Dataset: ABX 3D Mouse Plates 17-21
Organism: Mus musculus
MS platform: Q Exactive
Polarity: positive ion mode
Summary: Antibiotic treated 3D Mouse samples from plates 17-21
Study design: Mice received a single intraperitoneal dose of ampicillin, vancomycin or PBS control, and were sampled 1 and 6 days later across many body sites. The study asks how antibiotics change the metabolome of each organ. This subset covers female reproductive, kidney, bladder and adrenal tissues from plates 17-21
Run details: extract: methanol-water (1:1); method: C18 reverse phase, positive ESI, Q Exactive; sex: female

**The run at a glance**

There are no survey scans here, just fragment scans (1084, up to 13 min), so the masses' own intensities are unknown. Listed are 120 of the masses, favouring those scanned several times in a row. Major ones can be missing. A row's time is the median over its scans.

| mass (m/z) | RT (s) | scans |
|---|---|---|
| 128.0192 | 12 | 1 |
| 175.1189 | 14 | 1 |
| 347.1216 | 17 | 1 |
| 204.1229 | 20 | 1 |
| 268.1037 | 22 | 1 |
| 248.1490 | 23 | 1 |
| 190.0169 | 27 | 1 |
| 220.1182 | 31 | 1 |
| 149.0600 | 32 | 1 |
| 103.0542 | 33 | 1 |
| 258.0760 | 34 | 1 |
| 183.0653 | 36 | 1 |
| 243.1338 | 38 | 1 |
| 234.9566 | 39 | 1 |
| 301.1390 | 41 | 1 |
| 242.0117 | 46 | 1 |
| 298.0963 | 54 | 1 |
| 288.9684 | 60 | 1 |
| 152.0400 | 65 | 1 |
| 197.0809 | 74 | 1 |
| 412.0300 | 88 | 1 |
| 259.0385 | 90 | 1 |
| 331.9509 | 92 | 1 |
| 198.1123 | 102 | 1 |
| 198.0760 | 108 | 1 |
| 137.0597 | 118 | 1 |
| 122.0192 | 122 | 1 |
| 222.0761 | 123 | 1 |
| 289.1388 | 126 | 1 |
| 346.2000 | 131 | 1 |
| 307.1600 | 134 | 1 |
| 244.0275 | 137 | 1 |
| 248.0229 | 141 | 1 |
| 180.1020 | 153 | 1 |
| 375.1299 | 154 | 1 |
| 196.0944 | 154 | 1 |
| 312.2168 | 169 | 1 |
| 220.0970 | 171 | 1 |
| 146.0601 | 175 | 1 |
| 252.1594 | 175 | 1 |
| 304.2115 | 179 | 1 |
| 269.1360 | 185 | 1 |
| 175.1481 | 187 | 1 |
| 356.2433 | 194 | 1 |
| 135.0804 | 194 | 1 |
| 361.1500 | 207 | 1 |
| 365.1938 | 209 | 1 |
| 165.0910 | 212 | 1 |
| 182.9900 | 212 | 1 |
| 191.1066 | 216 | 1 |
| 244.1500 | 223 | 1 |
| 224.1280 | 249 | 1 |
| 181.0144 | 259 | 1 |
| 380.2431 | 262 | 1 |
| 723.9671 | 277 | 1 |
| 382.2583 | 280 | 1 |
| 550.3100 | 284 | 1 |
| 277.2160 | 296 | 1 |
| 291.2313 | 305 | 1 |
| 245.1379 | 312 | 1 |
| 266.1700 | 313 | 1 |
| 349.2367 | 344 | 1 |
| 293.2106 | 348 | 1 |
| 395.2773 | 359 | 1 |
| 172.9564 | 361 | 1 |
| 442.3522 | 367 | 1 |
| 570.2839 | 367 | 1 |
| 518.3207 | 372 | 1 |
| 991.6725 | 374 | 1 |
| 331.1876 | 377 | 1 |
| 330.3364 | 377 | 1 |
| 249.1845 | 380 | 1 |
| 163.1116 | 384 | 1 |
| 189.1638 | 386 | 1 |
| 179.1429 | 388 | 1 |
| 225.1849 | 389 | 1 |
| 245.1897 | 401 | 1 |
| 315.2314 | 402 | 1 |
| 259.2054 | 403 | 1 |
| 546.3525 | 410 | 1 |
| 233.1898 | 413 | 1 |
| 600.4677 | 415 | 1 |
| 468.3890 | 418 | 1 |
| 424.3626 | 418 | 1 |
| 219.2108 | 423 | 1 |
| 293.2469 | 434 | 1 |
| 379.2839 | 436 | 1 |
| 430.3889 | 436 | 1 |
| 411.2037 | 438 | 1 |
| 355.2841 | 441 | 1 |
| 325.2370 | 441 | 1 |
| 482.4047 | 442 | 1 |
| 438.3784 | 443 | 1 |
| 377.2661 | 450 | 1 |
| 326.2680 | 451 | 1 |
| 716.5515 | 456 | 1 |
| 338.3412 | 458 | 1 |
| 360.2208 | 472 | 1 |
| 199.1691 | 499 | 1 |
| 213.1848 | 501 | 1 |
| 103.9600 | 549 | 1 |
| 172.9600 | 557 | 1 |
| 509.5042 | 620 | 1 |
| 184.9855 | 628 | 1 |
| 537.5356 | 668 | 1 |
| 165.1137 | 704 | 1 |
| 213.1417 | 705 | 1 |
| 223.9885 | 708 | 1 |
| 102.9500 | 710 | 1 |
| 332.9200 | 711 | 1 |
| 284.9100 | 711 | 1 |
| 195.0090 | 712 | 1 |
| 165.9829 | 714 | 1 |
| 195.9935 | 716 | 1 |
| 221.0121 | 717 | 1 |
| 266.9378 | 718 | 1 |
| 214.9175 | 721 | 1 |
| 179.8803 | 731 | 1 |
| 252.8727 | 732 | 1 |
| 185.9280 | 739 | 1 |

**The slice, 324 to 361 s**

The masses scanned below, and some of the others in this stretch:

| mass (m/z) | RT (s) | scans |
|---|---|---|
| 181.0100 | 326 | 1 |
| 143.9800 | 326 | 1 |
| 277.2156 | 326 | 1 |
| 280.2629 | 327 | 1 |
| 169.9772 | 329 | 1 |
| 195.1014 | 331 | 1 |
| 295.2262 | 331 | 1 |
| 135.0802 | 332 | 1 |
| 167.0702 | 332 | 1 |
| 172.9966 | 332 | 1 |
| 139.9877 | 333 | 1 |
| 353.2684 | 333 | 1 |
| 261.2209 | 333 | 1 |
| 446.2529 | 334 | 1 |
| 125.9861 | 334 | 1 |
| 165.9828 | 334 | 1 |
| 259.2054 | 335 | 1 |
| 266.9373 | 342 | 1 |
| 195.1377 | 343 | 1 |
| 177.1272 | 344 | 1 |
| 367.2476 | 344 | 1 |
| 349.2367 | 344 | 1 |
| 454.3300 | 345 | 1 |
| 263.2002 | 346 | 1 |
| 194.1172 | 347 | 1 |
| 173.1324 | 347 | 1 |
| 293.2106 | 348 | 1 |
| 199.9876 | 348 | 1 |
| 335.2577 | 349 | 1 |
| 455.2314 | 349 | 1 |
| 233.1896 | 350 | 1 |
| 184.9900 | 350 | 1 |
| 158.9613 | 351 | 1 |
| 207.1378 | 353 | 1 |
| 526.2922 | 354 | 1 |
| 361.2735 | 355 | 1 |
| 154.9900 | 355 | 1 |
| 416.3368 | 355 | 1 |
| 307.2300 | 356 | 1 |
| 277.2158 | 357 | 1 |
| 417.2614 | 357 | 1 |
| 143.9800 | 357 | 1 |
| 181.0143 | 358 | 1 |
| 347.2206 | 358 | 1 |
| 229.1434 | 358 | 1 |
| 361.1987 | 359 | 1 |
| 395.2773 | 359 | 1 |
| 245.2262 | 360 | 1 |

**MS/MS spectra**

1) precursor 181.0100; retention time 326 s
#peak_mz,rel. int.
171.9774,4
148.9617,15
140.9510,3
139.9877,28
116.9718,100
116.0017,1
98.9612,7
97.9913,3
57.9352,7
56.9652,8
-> Reads as inorganic or metal-containing ion. Estimated probability 0.80.

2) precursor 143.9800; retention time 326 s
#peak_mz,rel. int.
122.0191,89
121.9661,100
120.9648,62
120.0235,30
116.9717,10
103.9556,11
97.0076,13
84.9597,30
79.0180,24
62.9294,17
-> Reads as inorganic or metal-containing ion. Estimated probability 0.80.

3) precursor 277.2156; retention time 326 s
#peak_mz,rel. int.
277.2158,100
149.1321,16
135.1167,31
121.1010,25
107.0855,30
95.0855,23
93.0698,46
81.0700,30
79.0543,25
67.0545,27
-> Ion formula C18H29O2+; adduct and structure open. Estimated probability 1.00.
Assigned peaks:
  67.0545 C5H7+
  79.0543 C6H7+ loss of C12H22O2
  81.0700 C6H9+ loss of C12H20O2
  93.0698 C7H9+ loss of C11H20O2
  95.0855 C7H11+ loss of C11H18O2
  107.0855 C8H11+ loss of C10H18O2
  121.1010 C9H13+ loss of C9H16O2
  135.1167 C10H15+ loss of C8H14O2
  149.1321 C11H17+ loss of C7H12O2
  277.2158 C18H29O2+ precursor

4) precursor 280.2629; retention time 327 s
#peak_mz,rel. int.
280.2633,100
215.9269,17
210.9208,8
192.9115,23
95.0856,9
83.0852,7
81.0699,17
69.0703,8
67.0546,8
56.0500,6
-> Ion formula C18H34NO+; adduct and structure open.

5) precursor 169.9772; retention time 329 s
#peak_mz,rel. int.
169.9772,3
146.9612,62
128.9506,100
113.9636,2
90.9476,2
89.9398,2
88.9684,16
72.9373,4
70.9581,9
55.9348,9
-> Reads as inorganic or metal-containing ion. Estimated probability 0.80.

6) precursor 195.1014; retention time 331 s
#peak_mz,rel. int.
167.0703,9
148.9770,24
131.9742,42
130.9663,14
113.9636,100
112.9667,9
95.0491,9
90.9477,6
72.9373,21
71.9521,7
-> C11H15O3+; most likely C11H14O3 as [M+H]+. No structure assigned. Some main peaks are unassigned, so the spectrum may be mixed.

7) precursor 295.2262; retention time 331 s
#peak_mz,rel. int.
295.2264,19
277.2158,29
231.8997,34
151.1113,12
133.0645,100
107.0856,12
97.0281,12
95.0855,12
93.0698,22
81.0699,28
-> Ion formula C18H31O3+; adduct and structure open. Estimated probability 1.00.
Assigned peaks:
  81.0699 C6H9+
  93.0698 C7H9+
  95.0855 C7H11+
  97.0281 C5H5O2+ loss of C13H26O
  107.0856 C8H11+ loss of C10H20O3
  133.0645 C9H9O+
  151.1113 C10H15O+ loss of C8H16O2
  277.2158 C18H29O2+ loss of H2O
  295.2264 C18H31O3+ precursor

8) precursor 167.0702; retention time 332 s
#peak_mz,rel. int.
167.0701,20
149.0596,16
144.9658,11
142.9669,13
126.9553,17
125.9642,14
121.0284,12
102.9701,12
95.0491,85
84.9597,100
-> Ion formula C9H11O3+; adduct and structure open. Some main peaks are unassigned, so the spectrum may be mixed.

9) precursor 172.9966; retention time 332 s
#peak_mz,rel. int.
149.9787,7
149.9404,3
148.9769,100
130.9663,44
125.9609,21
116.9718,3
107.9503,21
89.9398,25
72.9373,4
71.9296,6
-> Reads as inorganic or metal-containing ion. Estimated probability 0.80.

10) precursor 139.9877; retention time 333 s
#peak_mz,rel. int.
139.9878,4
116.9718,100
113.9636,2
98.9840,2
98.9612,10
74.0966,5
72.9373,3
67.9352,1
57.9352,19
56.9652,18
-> Reads as inorganic or metal-containing ion. Estimated probability 0.80.

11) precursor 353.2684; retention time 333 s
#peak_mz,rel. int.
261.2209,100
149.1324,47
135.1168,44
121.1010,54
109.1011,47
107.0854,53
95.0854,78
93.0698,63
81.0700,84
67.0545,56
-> A weak lead: MG 18:3, C21H36O4, [M+H]+. Estimated probability 0.57.
Assigned peaks:
  67.0545 C5H7+
  81.0700 C6H9+
  93.0698 C7H9+
  95.0854 C7H11+
  107.0854 C8H11+
  109.1011 C8H13+
  121.1010 C9H13+
  135.1168 C10H15+
  149.1324 C11H17+
  261.2209 C18H29O+ loss of C3H8O3

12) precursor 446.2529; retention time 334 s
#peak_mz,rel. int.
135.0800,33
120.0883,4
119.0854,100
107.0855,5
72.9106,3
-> C25H36NO6+; most likely C25H32O6 as [M+NH4]+. No structure assigned. Estimated probability 0.89.
Candidates for C25H32O6 [M+NH4]+, with the chance of each:
  Cc1ccc(C2OC(C(O)CO)C3OC(c4ccc(C)c(C)c4)OC(C)C3O2)cc1C 13%
  Cc1ccc(C2OC3COC(c4ccc(C(C)C)cc4)OC3C(C(O)CO)O2)cc1C 9%
  Cc1ccc(C2OCC3OC(c4ccc(C(C)C)cc4)OC(C(O)CO)C3O2)cc1C 5%
  other 73%
Assigned peaks:
  107.0855 C8H11+
  119.0854 C9H11+
  135.0800 C9H11O+

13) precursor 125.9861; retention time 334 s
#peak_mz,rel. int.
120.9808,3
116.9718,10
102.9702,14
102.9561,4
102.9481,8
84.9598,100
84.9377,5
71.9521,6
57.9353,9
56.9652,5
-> Reads as inorganic or metal-containing ion. Estimated probability 0.80.

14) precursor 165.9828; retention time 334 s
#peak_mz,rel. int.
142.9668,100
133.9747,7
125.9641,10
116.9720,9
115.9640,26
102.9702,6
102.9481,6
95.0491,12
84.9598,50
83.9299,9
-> Reads as inorganic or metal-containing ion. Estimated probability 0.80.

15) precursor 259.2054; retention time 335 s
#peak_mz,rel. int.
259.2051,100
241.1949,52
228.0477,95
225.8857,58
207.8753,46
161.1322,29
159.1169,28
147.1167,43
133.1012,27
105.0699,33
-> Ion formula C18H27O+; adduct and structure open. Estimated probability 1.00.
Assigned peaks:
  105.0699 C8H9+ loss of C10H18O
  133.1012 C10H13+ loss of C8H14O
  147.1167 C11H15+ loss of C7H12O
  159.1169 C12H15+ loss of C6H12O
  161.1322 C12H17+ loss of C6H10O
  241.1949 C18H25+ loss of H2O
  259.2051 C18H27O+ precursor

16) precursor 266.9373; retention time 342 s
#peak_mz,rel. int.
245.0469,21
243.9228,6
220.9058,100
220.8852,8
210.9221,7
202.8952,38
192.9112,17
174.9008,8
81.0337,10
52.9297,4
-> Reads as inorganic or metal-containing ion. Estimated probability 0.80.

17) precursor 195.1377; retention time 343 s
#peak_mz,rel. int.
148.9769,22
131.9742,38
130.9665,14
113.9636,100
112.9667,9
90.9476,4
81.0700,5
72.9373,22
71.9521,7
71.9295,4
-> C12H19O2+; most likely C12H18O2 as [M+H]+. No structure assigned. Some main peaks are unassigned, so the spectrum may be mixed.

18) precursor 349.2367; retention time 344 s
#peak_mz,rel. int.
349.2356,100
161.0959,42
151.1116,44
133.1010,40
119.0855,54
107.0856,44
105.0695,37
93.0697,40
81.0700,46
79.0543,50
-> A weak lead: MG 18:4;O, C21H34O5, [M+H-H2O]+. Estimated probability 0.56.
Assigned peaks:
  79.0543 C6H7+
  81.0700 C6H9+
  93.0697 C7H9+
  105.0695 C8H9+
  107.0856 C8H11+
  119.0855 C9H11+
  133.1010 C10H13+
  151.1116 C10H15O+ loss of C11H18O3
  161.0959 C11H13O+ loss of C10H20O3
  349.2356 C21H33O4+ precursor

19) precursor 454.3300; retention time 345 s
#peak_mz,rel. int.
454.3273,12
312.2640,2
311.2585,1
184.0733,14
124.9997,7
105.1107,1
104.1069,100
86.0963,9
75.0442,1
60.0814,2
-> Probably LPC O-14:0, C22H48NO6P, as [M+H]+. Estimated probability 0.80.
Assigned peaks:
  86.0963 C5H12N+
  104.1069 C5H14NO+
  124.9997 C2H6O4P+
  184.0733 C5H15NO4P+
  454.3273 C22H49NO6P+ precursor

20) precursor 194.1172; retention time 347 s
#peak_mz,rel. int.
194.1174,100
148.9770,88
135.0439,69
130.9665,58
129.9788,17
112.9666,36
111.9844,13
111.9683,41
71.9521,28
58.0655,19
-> Ion formula C11H16NO2+; adduct and structure open. Some main peaks are unassigned, so the spectrum may be mixed.

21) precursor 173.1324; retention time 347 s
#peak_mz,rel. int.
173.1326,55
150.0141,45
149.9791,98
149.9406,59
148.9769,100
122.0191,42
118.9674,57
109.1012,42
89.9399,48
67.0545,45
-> Ion formula C13H17+; adduct and structure open. A better scan would help confirm this. Some main peaks are unassigned, so the spectrum may be mixed.

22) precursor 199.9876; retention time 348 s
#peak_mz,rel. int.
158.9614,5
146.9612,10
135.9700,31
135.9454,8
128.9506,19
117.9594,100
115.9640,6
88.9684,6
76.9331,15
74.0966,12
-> Reads as inorganic or metal-containing ion. Estimated probability 0.80.

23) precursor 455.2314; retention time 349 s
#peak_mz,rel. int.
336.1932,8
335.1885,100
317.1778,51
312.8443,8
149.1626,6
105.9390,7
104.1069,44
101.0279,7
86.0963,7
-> Fragments with one fitting formula: 104.1069 C5H14NO+, 86.0963 C5H12N+. Possible markers: 104.1069 (choline).

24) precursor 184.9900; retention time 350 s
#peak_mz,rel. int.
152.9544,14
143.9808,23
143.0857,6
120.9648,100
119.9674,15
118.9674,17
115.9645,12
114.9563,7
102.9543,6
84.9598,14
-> Reads as inorganic or metal-containing ion. Estimated probability 0.80.

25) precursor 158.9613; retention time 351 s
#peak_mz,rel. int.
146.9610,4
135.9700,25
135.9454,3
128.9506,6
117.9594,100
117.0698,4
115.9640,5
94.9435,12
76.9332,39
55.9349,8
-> Reads as salt cluster ion. Estimated probability 0.80.

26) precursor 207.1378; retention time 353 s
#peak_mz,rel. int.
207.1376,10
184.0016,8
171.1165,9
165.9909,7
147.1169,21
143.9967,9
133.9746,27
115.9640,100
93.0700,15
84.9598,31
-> Tentative composition C13H19O2+. Some main peaks are unassigned, so the spectrum may be mixed.

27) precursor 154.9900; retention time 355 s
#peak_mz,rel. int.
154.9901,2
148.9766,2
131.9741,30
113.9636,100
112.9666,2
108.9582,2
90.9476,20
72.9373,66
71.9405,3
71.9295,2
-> Reads as inorganic or metal-containing ion. Estimated probability 0.80.

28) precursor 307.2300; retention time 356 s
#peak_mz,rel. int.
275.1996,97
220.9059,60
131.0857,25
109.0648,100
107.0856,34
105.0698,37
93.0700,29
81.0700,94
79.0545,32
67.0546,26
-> Fragments with one fitting formula: 107.0856 C8H11+, 105.0698 C8H9+, 93.0700 C7H9+, 81.0700 C6H9+, 79.0545 C6H7+, 67.0546 C5H7+.

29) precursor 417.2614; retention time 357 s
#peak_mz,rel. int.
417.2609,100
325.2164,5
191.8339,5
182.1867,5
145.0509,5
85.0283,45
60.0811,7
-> Tentative composition C23H38NaO5+. A better scan would help confirm this. Estimated probability 0.69.
Assigned peaks:
  85.0283 C4H5O2+
  325.2164 C22H29O2+
  417.2609 C23H38NaO5+ precursor

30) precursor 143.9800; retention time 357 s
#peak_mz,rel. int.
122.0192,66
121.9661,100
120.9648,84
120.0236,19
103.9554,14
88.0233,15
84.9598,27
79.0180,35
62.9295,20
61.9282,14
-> Reads as inorganic or metal-containing ion. Estimated probability 0.80.

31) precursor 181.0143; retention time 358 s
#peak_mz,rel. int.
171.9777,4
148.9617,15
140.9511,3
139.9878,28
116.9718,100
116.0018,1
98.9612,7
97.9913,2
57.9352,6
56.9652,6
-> Reads as inorganic or metal-containing ion. Estimated probability 0.80.

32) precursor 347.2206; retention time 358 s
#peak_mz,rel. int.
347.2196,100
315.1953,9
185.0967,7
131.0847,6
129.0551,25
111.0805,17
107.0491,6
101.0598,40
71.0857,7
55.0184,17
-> Tentative composition C21H31O4+. Estimated probability 0.76.
Candidates for C21H32O5 [M+H-H2O]+, with the chance of each:
  CCCCCC(O)c1ccccc1C=CC(O)C(O)CCCC(=O)OC 13%
  other 87%
Assigned peaks:
  55.0184 C3H3O+
  71.0857 C5H11+
  101.0598 C5H9O2+
  107.0491 C7H7O+
  111.0805 C7H11O+
  129.0551 C6H9O3+
  131.0847 C10H11+
  185.0967 C13H13O+ loss of C8H18O3
  315.1953 C20H27O3+ loss of CH4O
  347.2196 C21H31O4+ precursor

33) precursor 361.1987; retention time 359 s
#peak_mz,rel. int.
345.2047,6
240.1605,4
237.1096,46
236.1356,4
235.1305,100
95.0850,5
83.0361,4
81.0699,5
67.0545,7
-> C19H30NaO5+; most likely C19H30O5 as [M+Na]+. No structure assigned. Estimated probability 0.70.
Candidates for C19H30O5 [M+Na]+, with the chance of each:
  idebenone, COC1=C(OC)C(=O)C(CCCCCCCCCCO)=C(C)C1=O 29%
  other 71%
Assigned peaks:
  67.0545 C5H7+
  81.0699 C6H9+
  95.0850 C7H11+
  235.1305 C12H20NaO3+ loss of C7H10O2
  237.1096 C11H18NaO4+ loss of C8H12O

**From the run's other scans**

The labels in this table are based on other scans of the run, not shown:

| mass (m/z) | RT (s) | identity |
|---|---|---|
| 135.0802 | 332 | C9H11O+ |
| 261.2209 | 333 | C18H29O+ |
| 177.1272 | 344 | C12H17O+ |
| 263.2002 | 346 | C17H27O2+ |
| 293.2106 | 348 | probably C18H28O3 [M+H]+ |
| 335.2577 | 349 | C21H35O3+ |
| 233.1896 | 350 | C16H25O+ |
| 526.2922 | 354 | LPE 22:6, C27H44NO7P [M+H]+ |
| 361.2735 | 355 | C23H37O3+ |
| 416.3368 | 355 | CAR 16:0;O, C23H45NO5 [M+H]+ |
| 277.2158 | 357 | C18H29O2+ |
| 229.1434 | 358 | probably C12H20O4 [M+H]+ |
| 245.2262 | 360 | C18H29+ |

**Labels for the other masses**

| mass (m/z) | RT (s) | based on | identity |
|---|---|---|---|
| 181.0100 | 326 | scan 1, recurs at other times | probably an inorganic or metal-containing ion (perhaps background, or a peak's tail) |
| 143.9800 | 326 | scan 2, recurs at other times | probably an inorganic or metal-containing ion (perhaps background, or a peak's tail) |
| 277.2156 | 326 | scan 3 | C18H29O2+ |
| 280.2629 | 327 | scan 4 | probably C18H34NO+ |
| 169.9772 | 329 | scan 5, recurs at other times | probably an inorganic or metal-containing ion (perhaps background, or a peak's tail) |
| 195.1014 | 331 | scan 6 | probably C11H14O3 [M+H]+ (the spectrum may be mixed) |
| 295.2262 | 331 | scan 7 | C18H31O3+ |
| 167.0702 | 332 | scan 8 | probably C9H11O3+ (the spectrum may be mixed) |
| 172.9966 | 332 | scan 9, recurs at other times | probably an inorganic or metal-containing ion (perhaps background, or a peak's tail) |
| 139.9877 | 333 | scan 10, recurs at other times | probably an inorganic or metal-containing ion (perhaps background, or a peak's tail) |
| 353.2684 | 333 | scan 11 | tentatively MG 18:3, C21H36O4 [M+H]+ |
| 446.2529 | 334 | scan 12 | probably C25H32O6 [M+NH4]+ |
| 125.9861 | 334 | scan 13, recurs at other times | probably an inorganic or metal-containing ion (perhaps background, or a peak's tail) |
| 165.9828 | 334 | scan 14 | probably an inorganic or metal-containing ion |
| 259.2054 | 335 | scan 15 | C18H27O+ |
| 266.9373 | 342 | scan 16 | probably an inorganic or metal-containing ion |
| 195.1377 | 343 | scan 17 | probably C12H18O2 [M+H]+ (the spectrum may be mixed) |
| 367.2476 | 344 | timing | probably [M+H]+ of the molecule that gives 349.2367 (tentatively MG 18:4;O) |
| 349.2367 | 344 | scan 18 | tentatively MG 18:4;O, C21H34O5 [M+H-H2O]+ |
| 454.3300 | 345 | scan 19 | likely LPC O-14:0, C22H48NO6P [M+H]+ |
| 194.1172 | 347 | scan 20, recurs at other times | probably C11H16NO2+ (the spectrum may be mixed) (perhaps background, or a peak's tail) |
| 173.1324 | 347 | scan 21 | probably C13H17+ (the spectrum may be mixed) |
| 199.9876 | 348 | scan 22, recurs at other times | probably an inorganic or metal-containing ion (perhaps background, or a peak's tail) |
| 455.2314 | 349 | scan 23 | unknown |
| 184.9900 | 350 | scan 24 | probably an inorganic or metal-containing ion |
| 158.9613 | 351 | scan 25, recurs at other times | probably a salt cluster ion (perhaps background, or a peak's tail) |
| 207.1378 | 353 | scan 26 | tentatively C13H19O2+ (the spectrum may be mixed) |
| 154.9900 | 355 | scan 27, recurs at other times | probably an inorganic or metal-containing ion (perhaps background, or a peak's tail) |
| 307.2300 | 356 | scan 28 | unknown |
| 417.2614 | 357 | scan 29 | tentatively C23H38NaO5+ |
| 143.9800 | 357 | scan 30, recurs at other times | probably an inorganic or metal-containing ion (perhaps background, or a peak's tail) |
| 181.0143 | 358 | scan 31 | probably an inorganic or metal-containing ion |
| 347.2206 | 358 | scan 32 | tentatively C21H31O4+ |
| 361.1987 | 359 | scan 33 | probably C19H30O5 [M+Na]+ |
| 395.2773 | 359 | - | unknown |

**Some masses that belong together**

- At 344 s, 2 masses probably come from one molecule, tentatively MG 18:4;O (C21H34O5): 349.2367 [M+H-H2O]+ and 367.2476 [M+H]+.